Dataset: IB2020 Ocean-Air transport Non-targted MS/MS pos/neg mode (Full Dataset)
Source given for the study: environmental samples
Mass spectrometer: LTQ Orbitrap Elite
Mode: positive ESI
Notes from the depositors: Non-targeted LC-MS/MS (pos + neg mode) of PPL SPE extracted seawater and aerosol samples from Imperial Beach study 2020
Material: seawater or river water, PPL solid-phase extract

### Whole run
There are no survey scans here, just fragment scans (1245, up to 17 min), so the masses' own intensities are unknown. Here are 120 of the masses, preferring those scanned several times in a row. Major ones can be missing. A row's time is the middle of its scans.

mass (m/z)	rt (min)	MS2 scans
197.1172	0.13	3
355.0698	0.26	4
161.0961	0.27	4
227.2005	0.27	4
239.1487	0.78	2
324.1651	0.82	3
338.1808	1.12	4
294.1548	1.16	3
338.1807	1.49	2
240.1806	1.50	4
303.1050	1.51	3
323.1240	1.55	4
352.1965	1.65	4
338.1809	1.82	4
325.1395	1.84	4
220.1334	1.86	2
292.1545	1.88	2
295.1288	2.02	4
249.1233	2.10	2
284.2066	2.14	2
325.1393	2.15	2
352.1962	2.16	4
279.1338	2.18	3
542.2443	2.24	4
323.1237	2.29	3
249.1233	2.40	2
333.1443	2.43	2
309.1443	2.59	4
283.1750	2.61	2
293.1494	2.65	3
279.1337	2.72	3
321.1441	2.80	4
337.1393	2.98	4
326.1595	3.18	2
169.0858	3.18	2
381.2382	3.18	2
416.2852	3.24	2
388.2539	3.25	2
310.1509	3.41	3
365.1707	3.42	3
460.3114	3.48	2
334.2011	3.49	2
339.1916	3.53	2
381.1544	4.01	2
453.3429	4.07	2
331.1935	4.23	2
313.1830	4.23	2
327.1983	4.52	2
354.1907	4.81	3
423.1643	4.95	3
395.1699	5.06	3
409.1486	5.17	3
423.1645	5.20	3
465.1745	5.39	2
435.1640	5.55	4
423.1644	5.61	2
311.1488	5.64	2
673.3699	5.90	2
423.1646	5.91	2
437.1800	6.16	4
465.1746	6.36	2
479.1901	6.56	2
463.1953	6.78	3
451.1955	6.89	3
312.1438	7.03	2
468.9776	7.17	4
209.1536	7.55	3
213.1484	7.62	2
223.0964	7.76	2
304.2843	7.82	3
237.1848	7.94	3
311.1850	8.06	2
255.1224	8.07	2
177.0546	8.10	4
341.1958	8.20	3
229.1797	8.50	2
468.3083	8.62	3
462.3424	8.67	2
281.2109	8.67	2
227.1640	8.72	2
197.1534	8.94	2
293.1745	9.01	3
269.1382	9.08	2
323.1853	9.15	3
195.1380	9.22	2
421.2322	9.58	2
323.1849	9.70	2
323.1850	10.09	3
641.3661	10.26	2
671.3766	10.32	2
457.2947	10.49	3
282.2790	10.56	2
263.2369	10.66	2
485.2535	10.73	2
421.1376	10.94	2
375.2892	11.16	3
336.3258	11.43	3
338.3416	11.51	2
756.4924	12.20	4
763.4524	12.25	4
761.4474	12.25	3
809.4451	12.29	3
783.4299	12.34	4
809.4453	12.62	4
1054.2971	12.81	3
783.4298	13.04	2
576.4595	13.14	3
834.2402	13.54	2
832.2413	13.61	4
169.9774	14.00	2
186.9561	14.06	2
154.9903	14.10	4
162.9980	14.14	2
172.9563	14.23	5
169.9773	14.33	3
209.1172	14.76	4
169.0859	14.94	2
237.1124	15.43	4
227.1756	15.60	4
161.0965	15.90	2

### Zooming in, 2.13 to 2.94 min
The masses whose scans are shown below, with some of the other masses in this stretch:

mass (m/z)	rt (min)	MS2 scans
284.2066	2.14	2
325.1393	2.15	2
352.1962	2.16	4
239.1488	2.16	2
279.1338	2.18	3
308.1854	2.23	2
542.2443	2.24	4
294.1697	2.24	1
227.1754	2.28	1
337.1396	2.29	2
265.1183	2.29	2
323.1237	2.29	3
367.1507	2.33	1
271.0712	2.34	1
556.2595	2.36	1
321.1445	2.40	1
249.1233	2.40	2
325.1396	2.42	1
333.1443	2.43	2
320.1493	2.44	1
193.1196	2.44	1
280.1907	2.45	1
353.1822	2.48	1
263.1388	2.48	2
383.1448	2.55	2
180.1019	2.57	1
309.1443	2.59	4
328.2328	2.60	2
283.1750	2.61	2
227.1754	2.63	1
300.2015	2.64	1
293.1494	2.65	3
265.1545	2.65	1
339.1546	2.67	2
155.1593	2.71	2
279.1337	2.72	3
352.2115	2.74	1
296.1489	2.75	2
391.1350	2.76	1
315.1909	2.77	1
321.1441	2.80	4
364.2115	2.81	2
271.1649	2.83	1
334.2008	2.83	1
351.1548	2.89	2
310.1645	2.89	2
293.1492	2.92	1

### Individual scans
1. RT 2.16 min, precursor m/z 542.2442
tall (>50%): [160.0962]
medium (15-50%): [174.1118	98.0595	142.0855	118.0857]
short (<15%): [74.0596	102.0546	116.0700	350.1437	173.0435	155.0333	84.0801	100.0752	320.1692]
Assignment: The ion is C22H40NO14+. Class: Organooxygen compounds.
Peak formulas, by exact mass:
350.1437: C14H24NO9+ (loss of C8H16O5)
174.1118: C8H16NO3+
173.0435: C7H9O5+
160.0962: C7H14NO3+
155.0333: C7H7O4+
142.0855: C7H12NO2+
118.0857: C5H12NO2+
116.0700: C5H10NO2+
102.0546: C4H8NO2+
98.0595: C5H8NO+
84.0801: C5H10N+
74.0596: C3H8NO+

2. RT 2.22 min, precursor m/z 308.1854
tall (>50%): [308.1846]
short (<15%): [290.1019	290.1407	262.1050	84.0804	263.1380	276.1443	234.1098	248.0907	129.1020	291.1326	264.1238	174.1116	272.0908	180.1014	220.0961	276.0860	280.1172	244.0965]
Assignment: The ion is C17H26NO4+. This scan alone may not settle the call.

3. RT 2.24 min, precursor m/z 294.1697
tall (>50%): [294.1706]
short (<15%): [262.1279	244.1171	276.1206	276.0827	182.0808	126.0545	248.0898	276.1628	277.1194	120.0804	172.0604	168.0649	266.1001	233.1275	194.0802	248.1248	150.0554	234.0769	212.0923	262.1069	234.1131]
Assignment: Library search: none. No formula scored well. Fragments with one fitting formula: 168.0649 C8H10NO3+, 126.0545 C6H8NO2+, 120.0804 C8H10N+.

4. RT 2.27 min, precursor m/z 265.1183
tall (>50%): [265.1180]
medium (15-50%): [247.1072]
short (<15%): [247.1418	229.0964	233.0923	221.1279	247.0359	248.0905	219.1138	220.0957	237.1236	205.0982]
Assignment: Ion C13H17N2O4+, likely [M+H]+ of C13H16N2O4; structure open.
Peak formulas, by exact mass:
265.1180: C13H17N2O4+ precursor
247.1072: C13H15N2O3+ (loss of H2O)
229.0964: C13H13N2O2+ (loss of 2 H2O)

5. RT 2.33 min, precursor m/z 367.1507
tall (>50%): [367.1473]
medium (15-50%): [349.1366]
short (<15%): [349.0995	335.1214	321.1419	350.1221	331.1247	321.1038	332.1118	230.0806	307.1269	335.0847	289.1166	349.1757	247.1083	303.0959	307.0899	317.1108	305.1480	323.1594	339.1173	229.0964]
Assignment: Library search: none. No formula scored well. Precursor loses NH3 to 350.1221, C2H4 to 339.1173, H2O + NH3 to 332.1118, CO2 to 323.1594.

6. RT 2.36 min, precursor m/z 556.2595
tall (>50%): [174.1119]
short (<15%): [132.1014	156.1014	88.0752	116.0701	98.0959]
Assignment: Precursor ion composition C23H42NO14+; no structure assigned.
Peak formulas, by exact mass:
174.1119: C8H16NO3+
156.1014: C8H14NO2+

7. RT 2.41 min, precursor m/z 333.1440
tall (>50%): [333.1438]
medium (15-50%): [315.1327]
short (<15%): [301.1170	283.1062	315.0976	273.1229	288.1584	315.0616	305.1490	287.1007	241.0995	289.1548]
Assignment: Ion C17H21N2O5+, likely [M+H]+ of C17H20N2O5; structure open.
Peak formulas, by exact mass:
333.1438: C17H21N2O5+ precursor
315.1327: C17H19N2O4+ (loss of H2O)
301.1170: C16H17N2O4+ (loss of CH4O)
283.1062: C16H15N2O3+
273.1229: C15H17N2O3+ (loss of C2H4O2)

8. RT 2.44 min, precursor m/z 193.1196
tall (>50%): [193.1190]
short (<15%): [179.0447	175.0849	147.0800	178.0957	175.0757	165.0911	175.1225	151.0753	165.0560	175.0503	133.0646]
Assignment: Ion formula probably C10H18NaO2+. This ion alone may not settle the call.

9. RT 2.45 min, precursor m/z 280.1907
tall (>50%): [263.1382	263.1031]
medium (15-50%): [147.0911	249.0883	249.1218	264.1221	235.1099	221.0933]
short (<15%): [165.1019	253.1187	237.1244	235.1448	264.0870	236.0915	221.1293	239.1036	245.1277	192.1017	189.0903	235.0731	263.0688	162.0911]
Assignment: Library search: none. No formula scored well.

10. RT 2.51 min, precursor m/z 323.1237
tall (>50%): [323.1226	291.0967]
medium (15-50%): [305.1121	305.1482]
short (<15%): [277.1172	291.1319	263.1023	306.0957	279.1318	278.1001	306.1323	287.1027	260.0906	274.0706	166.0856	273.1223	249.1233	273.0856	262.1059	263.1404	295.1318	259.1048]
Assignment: Ion formula probably C15H19N2O6+.
Peak formulas, by exact mass:
323.1226: C15H19N2O6+ precursor
306.0957: C15H16NO6+ (loss of NH3)
305.1121: C15H17N2O5+ (loss of H2O)
291.0967: C14H15N2O5+ (loss of CH4O)
279.1318: C14H19N2O4+ (loss of CO2)
277.1172: C14H17N2O4+ (loss of CH2O2)
274.0706: C14H12NO5+
273.0856: C14H13N2O4+
263.1023: C13H15N2O4+ (loss of C2H4O2)
260.0906: C14H14NO4+ (loss of CH5NO2)
249.1233: C13H17N2O3+ (loss of C2H2O3)
166.0856: C9H12NO2+ (loss of C6H7NO4)

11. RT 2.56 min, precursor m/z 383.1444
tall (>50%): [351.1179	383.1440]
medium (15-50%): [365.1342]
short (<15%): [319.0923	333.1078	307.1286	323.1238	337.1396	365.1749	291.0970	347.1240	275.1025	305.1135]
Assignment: Ion C17H23N2O8+, likely [M+H]+ of C17H22N2O8; structure open.
Peak formulas, by exact mass:
383.1440: C17H23N2O8+ precursor
351.1179: C16H19N2O7+ (loss of CH4O)
307.1286: C15H19N2O5+ (loss of C2H4O3)
291.0970: C14H15N2O5+ (loss of C3H8O3)

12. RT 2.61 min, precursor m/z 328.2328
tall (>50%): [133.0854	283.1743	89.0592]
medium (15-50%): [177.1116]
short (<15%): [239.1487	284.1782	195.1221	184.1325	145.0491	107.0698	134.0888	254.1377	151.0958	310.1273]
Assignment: Tentatively CCOCCOCCOCCOCCOCCOCCO (C14H30O7, [M+NH4]+). Class: Organooxygen compounds.
Peak formulas, by exact mass:
283.1743: C12H27O7+ (loss of C2H7N)
239.1487: C10H23O6+ (loss of C4H11NO)
195.1221: C8H19O5+ (loss of C6H15NO2)
177.1116: C8H17O4+
145.0491: C6H9O4+
133.0854: C6H13O3+
107.0698: C4H11O3+
89.0592: C4H9O2+
Candidates for C14H30O7 [M+NH4]+, with the chance of each:
CCOCCOCCOCCOCCOCCOCCO (0.61)
none of these (0.39)

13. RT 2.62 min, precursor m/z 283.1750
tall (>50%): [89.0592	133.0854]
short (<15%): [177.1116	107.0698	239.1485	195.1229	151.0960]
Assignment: C12H26O7, seen as [M+H]+. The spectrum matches Hexaethylene glycol, OCCOCCOCCOCCOCCOCCO (MSI level 2). Belongs to Organic oxygen compounds > Organooxygen compounds.
Peak formulas, by exact mass:
239.1485: C10H23O6+ (loss of C2H4O)
195.1229: C8H19O5+ (*OCCOCCOCCOCCO)
177.1116: C8H17O4+ (*CCOCCOCCOCCO)
151.0960: C6H15O4+ (*OCCOCCOCCO)
133.0854: C6H13O3+ (*CCOCCOCCO)
89.0592: C4H9O2+ (*CCOCCO)

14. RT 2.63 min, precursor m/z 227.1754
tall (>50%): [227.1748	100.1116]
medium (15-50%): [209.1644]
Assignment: Tentatively 1,8-diazacyclotetradecane-2,7-dione, O=C1CCCCC(=O)NCCCCCCN1 (C12H22N2O2, [M+H]+).
Peak formulas, by exact mass:
227.1748: C12H23N2O2+ precursor
209.1644: C12H21N2O+ (loss of H2O)
100.1116: C6H14N+ (loss of C6H9NO2)
Candidates for C12H22N2O2 [M+H]+, with the chance of each:
1,8-diazacyclotetradecane-2,7-dione, O=C1CCCCC(=O)NCCCCCCN1 (0.65)
none of these (0.35)

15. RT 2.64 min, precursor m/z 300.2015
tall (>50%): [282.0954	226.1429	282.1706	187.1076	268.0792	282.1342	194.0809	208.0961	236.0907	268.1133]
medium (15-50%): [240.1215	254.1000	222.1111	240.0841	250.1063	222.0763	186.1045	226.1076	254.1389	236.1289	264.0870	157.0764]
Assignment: Elutes with scan 13, and together they fit one molecule, C12H26O7, as [M+H]+ there and [M+NH4]+ here. That would make the ion C12H30NO7+.

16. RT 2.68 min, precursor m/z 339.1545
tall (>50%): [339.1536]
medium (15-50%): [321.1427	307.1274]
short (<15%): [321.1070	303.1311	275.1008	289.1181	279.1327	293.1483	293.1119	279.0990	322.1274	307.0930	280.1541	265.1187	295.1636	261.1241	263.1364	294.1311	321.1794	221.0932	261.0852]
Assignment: The ion is C16H23N2O6+. This ion alone may not settle the call.
Peak formulas, by exact mass:
339.1536: C16H23N2O6+ precursor
322.1274: C16H20NO6+ (loss of NH3)
321.1427: C16H21N2O5+ (loss of H2O)
307.1274: C15H19N2O5+ (loss of CH4O)
295.1636: C15H23N2O4+ (loss of CO2)
293.1483: C15H21N2O4+ (loss of CH2O2)
293.1119: C14H17N2O5+ (loss of C2H6O)
280.1541: C15H22NO4+ (loss of CHNO2)
279.1327: C14H19N2O4+ (loss of C2H4O2)
275.1008: C14H15N2O4+

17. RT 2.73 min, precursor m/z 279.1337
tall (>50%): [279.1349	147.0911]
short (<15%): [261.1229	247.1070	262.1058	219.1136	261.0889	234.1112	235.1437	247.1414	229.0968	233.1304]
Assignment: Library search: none. Candidate ion formulas, none certain: C14H19N2O4+, score 0.97. Top candidate: [M+H]+ of C14H18N2O4. Under C14H19N2O4+: assigned ions: 262.1058 C14H16NO4+, 261.1229 C14H17N2O3+, 247.1070 C13H15N2O3+, 234.1112 C13H16NO3+, 147.0911 C9H11N2+. Precursor loses H2O to 261.1229, CH4O to 247.1070, C5H8O4 to 147.0911.

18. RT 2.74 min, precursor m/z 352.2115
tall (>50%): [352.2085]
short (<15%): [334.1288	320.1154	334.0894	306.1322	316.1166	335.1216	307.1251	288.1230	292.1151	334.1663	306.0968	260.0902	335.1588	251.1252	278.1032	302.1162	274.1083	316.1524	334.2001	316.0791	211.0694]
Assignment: Ion formula probably C19H30NO5+. The call may need more than this one scan.

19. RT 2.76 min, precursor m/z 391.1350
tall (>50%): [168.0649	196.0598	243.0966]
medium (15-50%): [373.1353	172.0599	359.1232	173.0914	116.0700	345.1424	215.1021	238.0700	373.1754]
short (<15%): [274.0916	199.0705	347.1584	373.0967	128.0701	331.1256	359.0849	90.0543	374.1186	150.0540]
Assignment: Ion formula probably C15H23N2O10+.
Peak formulas, by exact mass:
331.1256: C14H21NO8+•
274.0916: C11H16NO7+ (loss of C4H7NO3)
243.0966: C10H15N2O5+ (loss of C5H8O5)
238.0700: C11H12NO5+ (loss of C4H11NO5)
215.1021: C9H15N2O4+ (loss of C6H8O6)
199.0705: C8H11N2O4+ (loss of C7H12O6)
196.0598: C9H10NO4+ (loss of C6H13NO6)
173.0914: C7H13N2O3+
172.0599: C7H10NO4+
168.0649: C8H10NO3+
150.0540: C8H8NO2+
128.0701: C6H10NO2+
116.0700: C5H10NO2+
90.0543: C3H8NO2+

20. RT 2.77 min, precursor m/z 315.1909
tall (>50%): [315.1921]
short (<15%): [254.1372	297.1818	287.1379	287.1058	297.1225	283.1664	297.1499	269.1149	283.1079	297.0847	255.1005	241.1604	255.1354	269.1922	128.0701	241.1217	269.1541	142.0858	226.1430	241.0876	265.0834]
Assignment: Ion formula probably C15H27N2O5+. This ion alone may not settle the call.

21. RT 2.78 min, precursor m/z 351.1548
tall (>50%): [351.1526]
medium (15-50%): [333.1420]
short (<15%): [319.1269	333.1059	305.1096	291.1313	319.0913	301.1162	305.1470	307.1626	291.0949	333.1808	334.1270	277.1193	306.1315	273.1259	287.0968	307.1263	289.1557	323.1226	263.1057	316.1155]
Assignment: Ion formula probably C17H23N2O6+.

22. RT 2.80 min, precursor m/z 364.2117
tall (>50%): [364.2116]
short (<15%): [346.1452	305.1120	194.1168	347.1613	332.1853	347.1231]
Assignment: The ion is C20H30NO5+. This scan alone may not settle the call.

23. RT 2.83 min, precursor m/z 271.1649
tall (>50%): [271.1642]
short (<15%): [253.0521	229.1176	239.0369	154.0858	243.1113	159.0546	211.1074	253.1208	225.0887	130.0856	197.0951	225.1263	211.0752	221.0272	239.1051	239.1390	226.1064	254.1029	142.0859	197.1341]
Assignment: Ion formula probably C13H23N2O4+. The call may need more than this one scan.

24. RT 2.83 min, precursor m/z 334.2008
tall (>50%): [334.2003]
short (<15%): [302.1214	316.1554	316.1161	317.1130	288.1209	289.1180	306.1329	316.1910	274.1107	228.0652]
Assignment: Ion formula probably C19H28NO4+.

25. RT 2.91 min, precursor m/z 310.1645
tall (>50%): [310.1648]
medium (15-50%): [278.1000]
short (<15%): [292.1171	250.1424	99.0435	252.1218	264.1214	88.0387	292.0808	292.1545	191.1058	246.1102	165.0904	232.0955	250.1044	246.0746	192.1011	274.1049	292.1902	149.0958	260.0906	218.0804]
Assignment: Ion formula probably C16H24NO5+. This scan alone may not settle the call.

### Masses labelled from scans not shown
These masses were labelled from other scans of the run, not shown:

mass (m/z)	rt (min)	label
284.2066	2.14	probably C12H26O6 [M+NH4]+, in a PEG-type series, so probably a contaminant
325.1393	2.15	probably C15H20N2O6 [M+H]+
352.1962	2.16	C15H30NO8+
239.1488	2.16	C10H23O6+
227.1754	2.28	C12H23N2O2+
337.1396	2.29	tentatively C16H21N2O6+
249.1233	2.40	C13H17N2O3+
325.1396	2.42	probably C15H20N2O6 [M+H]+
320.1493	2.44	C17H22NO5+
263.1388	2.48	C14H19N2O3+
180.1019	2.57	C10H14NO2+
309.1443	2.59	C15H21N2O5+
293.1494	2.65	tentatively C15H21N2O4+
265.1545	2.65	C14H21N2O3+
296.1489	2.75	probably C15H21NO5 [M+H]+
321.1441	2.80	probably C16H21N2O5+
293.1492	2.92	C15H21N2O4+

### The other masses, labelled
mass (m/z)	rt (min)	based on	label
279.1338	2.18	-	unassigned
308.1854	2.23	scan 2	probably C17H26NO4+
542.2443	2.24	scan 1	C22H40NO14+
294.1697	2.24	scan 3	unassigned
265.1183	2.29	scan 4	probably C13H16N2O4 [M+H]+
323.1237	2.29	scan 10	tentatively C15H19N2O6+
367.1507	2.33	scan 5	unassigned
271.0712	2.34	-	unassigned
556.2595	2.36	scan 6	C23H42NO14+
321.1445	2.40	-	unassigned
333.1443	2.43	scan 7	probably C17H20N2O5 [M+H]+
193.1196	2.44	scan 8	tentatively C10H18NaO2+
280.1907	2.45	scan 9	unassigned
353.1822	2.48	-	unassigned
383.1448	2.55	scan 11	probably C17H22N2O8 [M+H]+
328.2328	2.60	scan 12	tentatively CCOCCOCCOCCOCCOCCOCCO, C14H30O7 [M+NH4]+, usually a lab contaminant
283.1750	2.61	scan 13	putatively Hexaethylene glycol, C12H26O7 [M+H]+, usually a lab contaminant
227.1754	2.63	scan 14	tentatively 1,8-diazacyclotetradecane-2,7-dione, C12H22N2O2 [M+H]+, usually a lab contaminant
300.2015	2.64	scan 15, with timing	probably [M+NH4]+ of the molecule that gives 283.1750 (putatively Hexaethylene glycol), usually a lab contaminant
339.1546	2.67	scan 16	probably C16H23N2O6+
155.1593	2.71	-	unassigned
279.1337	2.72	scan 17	unassigned
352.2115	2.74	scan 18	tentatively C19H30NO5+
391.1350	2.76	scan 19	tentatively C15H23N2O10+
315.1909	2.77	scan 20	tentatively C15H27N2O5+
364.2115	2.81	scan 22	probably C20H30NO5+
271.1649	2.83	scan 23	tentatively C13H23N2O4+
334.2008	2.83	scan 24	tentatively C19H28NO4+
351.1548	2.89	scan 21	tentatively C17H23N2O6+
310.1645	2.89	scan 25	tentatively C16H24NO5+

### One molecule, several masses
- At 2.61 min, 2 masses probably come from one molecule, putatively Hexaethylene glycol (C12H26O7), usually a lab contaminant: 283.1750 [M+H]+ and 300.2015 [M+NH4]+.